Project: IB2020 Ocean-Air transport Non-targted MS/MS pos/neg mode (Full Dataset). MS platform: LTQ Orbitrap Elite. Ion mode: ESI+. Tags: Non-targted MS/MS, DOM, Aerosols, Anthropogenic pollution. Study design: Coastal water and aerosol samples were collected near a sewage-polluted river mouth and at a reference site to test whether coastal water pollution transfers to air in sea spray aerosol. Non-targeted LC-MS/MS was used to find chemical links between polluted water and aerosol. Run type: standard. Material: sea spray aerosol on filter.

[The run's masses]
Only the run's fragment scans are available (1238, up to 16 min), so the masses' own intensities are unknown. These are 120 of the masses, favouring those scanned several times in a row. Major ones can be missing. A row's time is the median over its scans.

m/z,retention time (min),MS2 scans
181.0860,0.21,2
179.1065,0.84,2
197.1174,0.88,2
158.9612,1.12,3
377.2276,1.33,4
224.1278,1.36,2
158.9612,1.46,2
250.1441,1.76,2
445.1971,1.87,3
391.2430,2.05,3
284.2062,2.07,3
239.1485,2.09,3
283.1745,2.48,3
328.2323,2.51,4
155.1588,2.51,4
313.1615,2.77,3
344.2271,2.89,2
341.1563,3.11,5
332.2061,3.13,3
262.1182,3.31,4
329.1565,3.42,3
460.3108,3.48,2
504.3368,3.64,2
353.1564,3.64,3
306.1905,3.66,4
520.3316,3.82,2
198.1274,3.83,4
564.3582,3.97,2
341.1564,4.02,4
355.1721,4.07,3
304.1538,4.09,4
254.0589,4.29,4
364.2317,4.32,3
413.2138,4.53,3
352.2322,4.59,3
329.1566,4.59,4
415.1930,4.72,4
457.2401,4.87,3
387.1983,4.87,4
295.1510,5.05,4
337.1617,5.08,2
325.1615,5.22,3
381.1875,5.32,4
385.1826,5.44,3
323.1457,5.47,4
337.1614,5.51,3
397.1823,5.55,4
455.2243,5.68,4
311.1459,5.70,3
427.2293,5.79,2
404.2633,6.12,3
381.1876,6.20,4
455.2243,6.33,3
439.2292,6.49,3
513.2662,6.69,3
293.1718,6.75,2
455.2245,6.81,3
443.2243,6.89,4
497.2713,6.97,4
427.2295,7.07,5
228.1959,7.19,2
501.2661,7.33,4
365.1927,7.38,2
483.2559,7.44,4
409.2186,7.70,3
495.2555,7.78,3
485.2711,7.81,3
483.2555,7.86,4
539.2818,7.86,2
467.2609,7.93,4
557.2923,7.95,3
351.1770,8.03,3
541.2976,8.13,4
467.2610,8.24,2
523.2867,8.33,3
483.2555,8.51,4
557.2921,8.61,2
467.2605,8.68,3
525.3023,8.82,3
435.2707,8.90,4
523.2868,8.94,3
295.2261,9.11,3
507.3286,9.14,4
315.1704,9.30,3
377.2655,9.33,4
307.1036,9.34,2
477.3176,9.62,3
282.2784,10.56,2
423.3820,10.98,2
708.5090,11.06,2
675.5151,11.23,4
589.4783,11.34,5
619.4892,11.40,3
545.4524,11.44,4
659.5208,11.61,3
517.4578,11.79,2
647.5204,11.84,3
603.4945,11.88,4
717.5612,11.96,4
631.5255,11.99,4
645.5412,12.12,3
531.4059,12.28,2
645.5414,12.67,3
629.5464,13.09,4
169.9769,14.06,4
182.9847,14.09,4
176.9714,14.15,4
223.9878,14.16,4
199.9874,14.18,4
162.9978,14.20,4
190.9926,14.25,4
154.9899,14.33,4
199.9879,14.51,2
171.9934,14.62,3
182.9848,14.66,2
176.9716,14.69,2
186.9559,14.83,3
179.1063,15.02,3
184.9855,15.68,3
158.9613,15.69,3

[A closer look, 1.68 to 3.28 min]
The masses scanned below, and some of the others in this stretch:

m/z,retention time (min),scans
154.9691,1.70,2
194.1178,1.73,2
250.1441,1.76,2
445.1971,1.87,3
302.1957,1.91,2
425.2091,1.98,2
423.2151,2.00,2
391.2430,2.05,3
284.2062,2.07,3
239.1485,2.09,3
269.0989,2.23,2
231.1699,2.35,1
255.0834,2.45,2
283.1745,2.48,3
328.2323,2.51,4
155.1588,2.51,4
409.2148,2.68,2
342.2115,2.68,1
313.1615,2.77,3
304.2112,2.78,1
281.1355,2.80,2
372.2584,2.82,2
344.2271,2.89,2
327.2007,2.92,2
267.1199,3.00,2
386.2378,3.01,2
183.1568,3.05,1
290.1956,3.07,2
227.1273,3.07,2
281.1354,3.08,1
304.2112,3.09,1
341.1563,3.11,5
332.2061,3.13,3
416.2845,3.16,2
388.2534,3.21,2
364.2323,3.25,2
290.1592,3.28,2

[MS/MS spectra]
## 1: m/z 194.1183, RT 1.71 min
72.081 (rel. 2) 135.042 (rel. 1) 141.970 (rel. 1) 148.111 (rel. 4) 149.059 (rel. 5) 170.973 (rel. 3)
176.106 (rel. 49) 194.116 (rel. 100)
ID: Precursor loses H2O to 176.106, C2H7N to 149.059. Small ions: 148.111 C10H14N+.

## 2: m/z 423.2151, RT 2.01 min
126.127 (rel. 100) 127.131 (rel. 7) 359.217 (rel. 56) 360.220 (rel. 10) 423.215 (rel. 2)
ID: [M+H]+ of C18H34N2O7S; a weak lead is Lincomycin sulfoxide, CCCC1CC(C(=O)NC(C(C)O)C2OC([S+](C)[O-])C(O)C(O)C2O)N(C)C1 or something close to it. Confidence 0.51. Class: Carboxylic acids and derivatives.
Chance of each structure for C18H34N2O7S [M+H]+:
Lincomycin sulfoxide, CCCC1CC(C(=O)NC(C(C)O)C2OC([S+](C)[O-])C(O)C(O)C2O)N(C)C1: 0.32
CCCC1CC(NC(=O)C(C(C)O)C2OC([S+](C)[O-])C(O)C(O)C2O)N(C)C1: 0.04
something else: 0.64
Annotated peaks:
423.215: precursor
359.217: C17H31N2O6+ (loss of CH4OS)
126.127: C8H16N+

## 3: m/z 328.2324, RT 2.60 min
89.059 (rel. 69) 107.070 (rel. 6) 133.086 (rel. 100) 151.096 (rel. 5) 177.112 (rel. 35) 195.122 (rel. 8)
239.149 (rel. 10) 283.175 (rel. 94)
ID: [M+NH4]+ of C14H30O7; best candidate, uncertain: CCOCCOCCOCCOCCOCCOCCO. Confidence 0.63. Class: Organooxygen compounds.
Chance of each structure for C14H30O7 [M+NH4]+:
CCOCCOCCOCCOCCOCCOCCO: 0.63
something else: 0.37
Annotated peaks:
283.175: C12H27O7+ (loss of C2H7N)
239.149: C10H23O6+ (loss of C4H11NO)
195.122: C8H19O5+
177.112: C8H17O4+
151.096: C6H15O4+
133.086: C6H13O3+
107.070: C4H11O3+
89.059: C4H9O2+

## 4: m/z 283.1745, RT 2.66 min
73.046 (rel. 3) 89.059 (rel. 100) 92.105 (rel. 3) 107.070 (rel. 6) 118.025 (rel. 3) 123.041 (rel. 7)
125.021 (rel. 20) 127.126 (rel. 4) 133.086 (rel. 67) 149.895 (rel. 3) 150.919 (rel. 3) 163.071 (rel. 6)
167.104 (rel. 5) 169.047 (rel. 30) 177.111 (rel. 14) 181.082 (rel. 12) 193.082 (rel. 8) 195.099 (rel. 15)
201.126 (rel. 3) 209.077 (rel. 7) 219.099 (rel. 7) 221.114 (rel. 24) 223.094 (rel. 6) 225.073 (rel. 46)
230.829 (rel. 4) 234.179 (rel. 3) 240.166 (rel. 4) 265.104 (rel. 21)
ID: [M+H]+ of C12H26O7; best candidate, uncertain: Hexaethylene glycol, OCCOCCOCCOCCOCCOCCO. Confidence 0.61. Class: Organooxygen compounds.
Chance of each structure for C12H26O7 [M+H]+:
Hexaethylene glycol, OCCOCCOCCOCCOCCOCCO: 0.61
something else: 0.39
Annotated peaks:
177.111: C8H17O4+
133.086: C6H13O3+
107.070: C4H11O3+
89.059: C4H9O2+

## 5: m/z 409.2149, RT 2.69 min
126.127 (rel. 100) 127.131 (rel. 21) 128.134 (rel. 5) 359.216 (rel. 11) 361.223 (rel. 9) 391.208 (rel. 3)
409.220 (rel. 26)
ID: Tentative formulas, best first: C21H33N2O4S+, score 0.10. Small ions: 126.127 C8H16N+.

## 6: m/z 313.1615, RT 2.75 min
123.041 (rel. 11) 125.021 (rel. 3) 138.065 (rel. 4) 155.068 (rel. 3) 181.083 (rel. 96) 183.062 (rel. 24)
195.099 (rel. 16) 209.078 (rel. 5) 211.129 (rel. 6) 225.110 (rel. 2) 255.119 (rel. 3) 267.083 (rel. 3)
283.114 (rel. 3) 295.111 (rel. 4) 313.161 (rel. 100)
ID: Likely formula C14H26O6 ([M+Na]+, ion C14H26NaO6+). Confidence 0.88.
Annotated peaks:
313.161: precursor
211.129: C10H20NaO3+
209.078: C9H14NaO4+
195.099: C9H16NaO3+
183.062: C7H12NaO4+
181.083: C8H14NaO3+

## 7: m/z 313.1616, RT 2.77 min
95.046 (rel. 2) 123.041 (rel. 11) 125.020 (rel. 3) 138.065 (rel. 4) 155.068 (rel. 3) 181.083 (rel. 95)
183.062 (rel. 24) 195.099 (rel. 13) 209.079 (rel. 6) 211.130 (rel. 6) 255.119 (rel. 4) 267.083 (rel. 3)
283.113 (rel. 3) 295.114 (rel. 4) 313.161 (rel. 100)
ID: Likely formula C14H26O6 ([M+Na]+, ion C14H26NaO6+). Confidence 0.88.
Annotated peaks:
313.161: precursor
255.119: C11H20NaO5+ (loss of C3H6O)
211.130: C10H20NaO3+
209.079: C9H14NaO4+
195.099: C9H16NaO3+
183.062: C7H12NaO4+
181.083: C8H14NaO3+

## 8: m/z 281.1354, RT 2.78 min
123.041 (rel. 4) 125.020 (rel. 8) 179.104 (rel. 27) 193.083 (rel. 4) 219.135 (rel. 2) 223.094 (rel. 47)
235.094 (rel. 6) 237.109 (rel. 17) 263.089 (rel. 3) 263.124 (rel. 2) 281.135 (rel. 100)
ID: Likely formula C13H22O5 ([M+Na]+, ion C13H22NaO5+). Confidence 0.84.
Annotated peaks:
281.135: precursor
237.109: C11H18NaO4+ (loss of C2H4O)
235.094: C11H16NaO4+ (loss of C2H6O)
223.094: C10H16NaO4+ (loss of C3H6O)
219.135: C12H20NaO2+ (loss of CH2O3)
193.083: C9H14NaO3+ (loss of C4H8O2)
179.104: C9H16NaO2+
125.020: C4H6NaO3+

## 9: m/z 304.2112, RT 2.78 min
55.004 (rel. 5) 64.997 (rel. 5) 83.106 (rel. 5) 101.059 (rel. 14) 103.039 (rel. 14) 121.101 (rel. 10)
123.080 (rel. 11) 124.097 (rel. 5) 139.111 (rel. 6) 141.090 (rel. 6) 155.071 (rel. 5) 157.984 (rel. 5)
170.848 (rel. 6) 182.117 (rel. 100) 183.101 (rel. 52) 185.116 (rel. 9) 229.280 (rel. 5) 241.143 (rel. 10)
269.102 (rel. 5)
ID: Tentative formulas, best first: C15H30NO5+, score 0.17. Small ions: 141.090 C8H13O2+, 139.111 C9H15O+, 103.039 C4H7O3+, 101.059 C5H9O2+.

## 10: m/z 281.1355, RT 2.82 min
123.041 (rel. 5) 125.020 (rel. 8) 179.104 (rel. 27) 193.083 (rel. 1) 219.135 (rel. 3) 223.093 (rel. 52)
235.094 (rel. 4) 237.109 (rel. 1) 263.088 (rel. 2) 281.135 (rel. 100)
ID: Likely formula C13H22O5 ([M+Na]+, ion C13H22NaO5+). Confidence 0.85.
Annotated peaks:
281.135: precursor
235.094: C11H16NaO4+ (loss of C2H6O)
223.093: C10H16NaO4+ (loss of C3H6O)
219.135: C12H20NaO2+ (loss of CH2O3)
179.104: C9H16NaO2+
125.020: C4H6NaO3+

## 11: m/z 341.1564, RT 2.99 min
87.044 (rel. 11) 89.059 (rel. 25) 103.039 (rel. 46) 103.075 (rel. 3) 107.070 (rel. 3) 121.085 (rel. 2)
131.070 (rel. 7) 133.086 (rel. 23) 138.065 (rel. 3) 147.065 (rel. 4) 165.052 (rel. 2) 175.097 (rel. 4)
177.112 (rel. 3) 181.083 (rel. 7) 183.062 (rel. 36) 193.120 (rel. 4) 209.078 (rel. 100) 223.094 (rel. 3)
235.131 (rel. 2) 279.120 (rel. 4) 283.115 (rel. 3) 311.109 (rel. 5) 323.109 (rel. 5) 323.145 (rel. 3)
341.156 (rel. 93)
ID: Ion formula probably C15H26NaO7+. Confidence 0.65.
Annotated peaks:
341.156: precursor
311.109: C13H20NaO7+ (loss of C2H6)
209.078: C9H14NaO4+
193.120: C10H18NaO2+
183.062: C7H12NaO4+
181.083: C8H14NaO3+
147.065: C6H11O4+
133.086: C6H13O3+
131.070: C6H11O3+
103.039: C4H7O3+
89.059: C4H9O2+
87.044: C4H7O2+

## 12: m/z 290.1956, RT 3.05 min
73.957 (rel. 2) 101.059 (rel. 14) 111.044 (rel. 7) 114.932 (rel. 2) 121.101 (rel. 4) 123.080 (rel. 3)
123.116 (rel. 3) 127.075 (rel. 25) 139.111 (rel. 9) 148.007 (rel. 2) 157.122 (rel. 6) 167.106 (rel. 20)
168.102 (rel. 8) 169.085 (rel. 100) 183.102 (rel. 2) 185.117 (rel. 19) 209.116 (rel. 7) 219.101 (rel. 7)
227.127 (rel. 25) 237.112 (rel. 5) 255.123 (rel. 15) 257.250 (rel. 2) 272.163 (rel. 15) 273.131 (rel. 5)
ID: Ion formula probably C14H28NO5+.

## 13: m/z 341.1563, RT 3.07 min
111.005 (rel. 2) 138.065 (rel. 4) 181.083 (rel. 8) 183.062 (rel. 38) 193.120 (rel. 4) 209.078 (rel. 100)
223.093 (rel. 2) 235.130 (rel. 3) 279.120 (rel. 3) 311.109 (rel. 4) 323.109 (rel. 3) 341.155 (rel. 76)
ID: Likely formula C15H26O7 ([M+Na]+, ion C15H26NaO7+). Confidence 0.78.
Annotated peaks:
341.155: precursor
209.078: C9H14NaO4+
193.120: C10H18NaO2+
183.062: C7H12NaO4+
181.083: C8H14NaO3+

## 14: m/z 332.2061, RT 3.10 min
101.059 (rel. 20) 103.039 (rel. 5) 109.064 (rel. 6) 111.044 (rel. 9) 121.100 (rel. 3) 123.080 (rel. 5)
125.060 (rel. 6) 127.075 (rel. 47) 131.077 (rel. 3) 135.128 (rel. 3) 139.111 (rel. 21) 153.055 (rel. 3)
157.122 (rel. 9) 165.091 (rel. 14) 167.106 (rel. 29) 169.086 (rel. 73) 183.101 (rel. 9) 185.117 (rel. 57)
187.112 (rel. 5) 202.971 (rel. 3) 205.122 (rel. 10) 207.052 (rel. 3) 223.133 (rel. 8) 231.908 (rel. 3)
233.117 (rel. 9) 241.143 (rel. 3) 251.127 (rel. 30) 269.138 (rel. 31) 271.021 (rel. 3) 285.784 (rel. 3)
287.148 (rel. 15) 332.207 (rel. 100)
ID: Likely formula C16H26O6 ([M+NH4]+, ion C16H30NO6+). Confidence 0.82.
Annotated peaks:
332.207: precursor
287.148: C14H23O6+ (loss of C2H7N)
269.138: C14H21O5+
251.127: C14H19O4+
233.117: C14H17O3+
223.133: C13H19O3+
205.122: C13H17O2+
187.112: C13H15O+
185.117: C10H17O3+
183.101: C10H15O3+
169.086: C9H13O3+
167.106: C10H15O2+
165.091: C10H13O2+
157.122: C9H17O2+
139.111: C9H15O+
127.075: C7H11O2+
125.060: C7H9O2+
123.080: C8H11O+
121.100: C9H13+
111.044: C6H7O2+
109.064: C7H9O+
103.039: C4H7O3+
101.059: C5H9O2+

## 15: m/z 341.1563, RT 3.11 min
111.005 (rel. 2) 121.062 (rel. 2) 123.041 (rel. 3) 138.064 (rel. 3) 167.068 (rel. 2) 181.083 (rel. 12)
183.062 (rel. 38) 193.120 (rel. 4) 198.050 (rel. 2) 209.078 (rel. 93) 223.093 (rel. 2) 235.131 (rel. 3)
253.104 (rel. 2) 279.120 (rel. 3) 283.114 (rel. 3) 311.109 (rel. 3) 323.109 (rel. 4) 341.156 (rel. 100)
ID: Likely formula C15H26O7 ([M+Na]+, ion C15H26NaO7+). Confidence 0.78.
Annotated peaks:
341.156: precursor
209.078: C9H14NaO4+
183.062: C7H12NaO4+
181.083: C8H14NaO3+

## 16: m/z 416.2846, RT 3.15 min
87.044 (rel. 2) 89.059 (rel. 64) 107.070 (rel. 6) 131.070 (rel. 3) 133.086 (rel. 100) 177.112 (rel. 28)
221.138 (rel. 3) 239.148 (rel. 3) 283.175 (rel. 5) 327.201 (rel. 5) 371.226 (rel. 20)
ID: Likely formula C18H38O9 ([M+NH4]+, ion C18H42NO9+). Confidence 0.84.
Chance of each structure for C18H38O9 [M+NH4]+:
3,6,9,12,15,18,21,24-octaoxahexacosan-1-ol, CCOCCOCCOCCOCCOCCOCCOCCOCCO: 0.41
something else: 0.59
Annotated peaks:
371.226: C16H35O9+ (loss of C2H7N)
283.175: C12H27O7+
177.112: C8H17O4+
133.086: C6H13O3+
107.070: C4H11O3+
89.059: C4H9O2+

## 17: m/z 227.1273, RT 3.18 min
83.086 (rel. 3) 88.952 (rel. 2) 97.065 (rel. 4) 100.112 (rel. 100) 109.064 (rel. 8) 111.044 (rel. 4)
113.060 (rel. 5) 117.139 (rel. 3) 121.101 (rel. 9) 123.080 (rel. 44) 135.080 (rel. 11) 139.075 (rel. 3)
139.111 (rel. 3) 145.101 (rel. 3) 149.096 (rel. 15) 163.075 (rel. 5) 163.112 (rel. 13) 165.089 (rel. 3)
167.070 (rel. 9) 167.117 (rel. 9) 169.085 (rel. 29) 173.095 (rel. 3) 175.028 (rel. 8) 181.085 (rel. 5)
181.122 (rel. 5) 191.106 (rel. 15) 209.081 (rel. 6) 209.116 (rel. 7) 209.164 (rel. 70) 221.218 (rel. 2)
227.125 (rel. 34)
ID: Likely formula C12H18O4 ([M+H]+, ion C12H19O4+).

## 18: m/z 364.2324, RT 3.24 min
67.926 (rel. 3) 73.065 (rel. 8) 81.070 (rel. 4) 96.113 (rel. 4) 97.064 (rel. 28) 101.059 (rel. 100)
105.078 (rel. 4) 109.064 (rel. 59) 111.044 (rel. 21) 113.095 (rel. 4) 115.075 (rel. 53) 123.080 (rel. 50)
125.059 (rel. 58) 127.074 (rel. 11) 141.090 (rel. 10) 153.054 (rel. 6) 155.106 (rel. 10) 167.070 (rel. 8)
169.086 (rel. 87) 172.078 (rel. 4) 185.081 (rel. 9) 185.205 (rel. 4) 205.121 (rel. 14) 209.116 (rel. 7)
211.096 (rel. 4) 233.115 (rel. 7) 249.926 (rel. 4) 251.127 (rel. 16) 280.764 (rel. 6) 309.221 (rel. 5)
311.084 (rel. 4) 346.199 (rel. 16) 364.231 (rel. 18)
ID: Likely formula C17H30O7 ([M+NH4]+, ion C17H34NO7+). Confidence 0.90.
Annotated peaks:
364.231: precursor
251.127: C14H19O4+
185.081: C9H13O4+
169.086: C9H13O3+
167.070: C9H11O3+
155.106: C9H15O2+
153.054: C8H9O3+
141.090: C8H13O2+
127.074: C7H11O2+
125.059: C7H9O2+
123.080: C8H11O+
115.075: C6H11O2+
113.095: C7H13O+
111.044: C6H7O2+
109.064: C7H9O+
101.059: C5H9O2+
97.064: C6H9O+
81.070: C6H9+
73.065: C4H9O+

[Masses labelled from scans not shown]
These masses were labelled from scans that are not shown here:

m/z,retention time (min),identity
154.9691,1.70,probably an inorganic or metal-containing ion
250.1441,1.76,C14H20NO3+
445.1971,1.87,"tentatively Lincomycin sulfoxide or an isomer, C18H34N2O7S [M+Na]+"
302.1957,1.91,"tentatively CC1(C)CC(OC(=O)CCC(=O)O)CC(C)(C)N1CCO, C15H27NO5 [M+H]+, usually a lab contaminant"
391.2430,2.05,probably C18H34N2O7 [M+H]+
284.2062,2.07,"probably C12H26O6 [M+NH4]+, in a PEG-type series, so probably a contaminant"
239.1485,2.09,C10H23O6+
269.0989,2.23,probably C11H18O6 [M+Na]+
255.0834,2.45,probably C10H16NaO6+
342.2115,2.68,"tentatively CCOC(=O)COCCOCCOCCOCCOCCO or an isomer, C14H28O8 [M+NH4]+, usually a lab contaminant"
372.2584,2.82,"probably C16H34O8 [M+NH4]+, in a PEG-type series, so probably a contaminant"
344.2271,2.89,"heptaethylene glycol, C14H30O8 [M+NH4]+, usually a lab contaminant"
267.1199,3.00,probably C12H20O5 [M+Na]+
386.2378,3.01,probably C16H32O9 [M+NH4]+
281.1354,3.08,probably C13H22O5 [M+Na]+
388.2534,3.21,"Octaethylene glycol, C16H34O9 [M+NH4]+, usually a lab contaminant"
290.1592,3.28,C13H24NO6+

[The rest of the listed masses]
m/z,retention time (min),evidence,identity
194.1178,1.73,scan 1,not assigned
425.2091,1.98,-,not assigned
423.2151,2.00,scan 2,"tentatively Lincomycin sulfoxide or an isomer, C18H34N2O7S [M+H]+"
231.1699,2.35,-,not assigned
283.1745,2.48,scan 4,"tentatively Hexaethylene glycol, C12H26O7 [M+H]+, usually a lab contaminant"
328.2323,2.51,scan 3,"tentatively CCOCCOCCOCCOCCOCCOCCO, C14H30O7 [M+NH4]+, usually a lab contaminant"
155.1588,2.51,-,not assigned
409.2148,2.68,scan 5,not assigned
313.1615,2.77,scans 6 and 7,probably C14H26O6 [M+Na]+
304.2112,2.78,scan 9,not assigned
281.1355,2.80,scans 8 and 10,probably C13H22O5 [M+Na]+
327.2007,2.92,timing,"probably [M+H]+ of the molecule that gives 344.2271 (heptaethylene glycol), usually a lab contaminant"
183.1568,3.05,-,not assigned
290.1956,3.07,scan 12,tentatively C14H28NO5+
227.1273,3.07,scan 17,probably C12H18O4 [M+H]+
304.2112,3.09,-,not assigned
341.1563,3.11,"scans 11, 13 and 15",probably C15H26O7 [M+Na]+
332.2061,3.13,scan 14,probably C16H26O6 [M+NH4]+
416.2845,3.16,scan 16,"probably C18H38O9 [M+NH4]+, in a PEG-type series, so probably a contaminant"
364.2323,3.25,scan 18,probably C17H30O7 [M+NH4]+

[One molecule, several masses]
- At 2.89 min, 2 masses probably come from one molecule, heptaethylene glycol (C14H30O8), usually a lab contaminant: 344.2271 [M+NH4]+ and 327.2007 [M+H]+.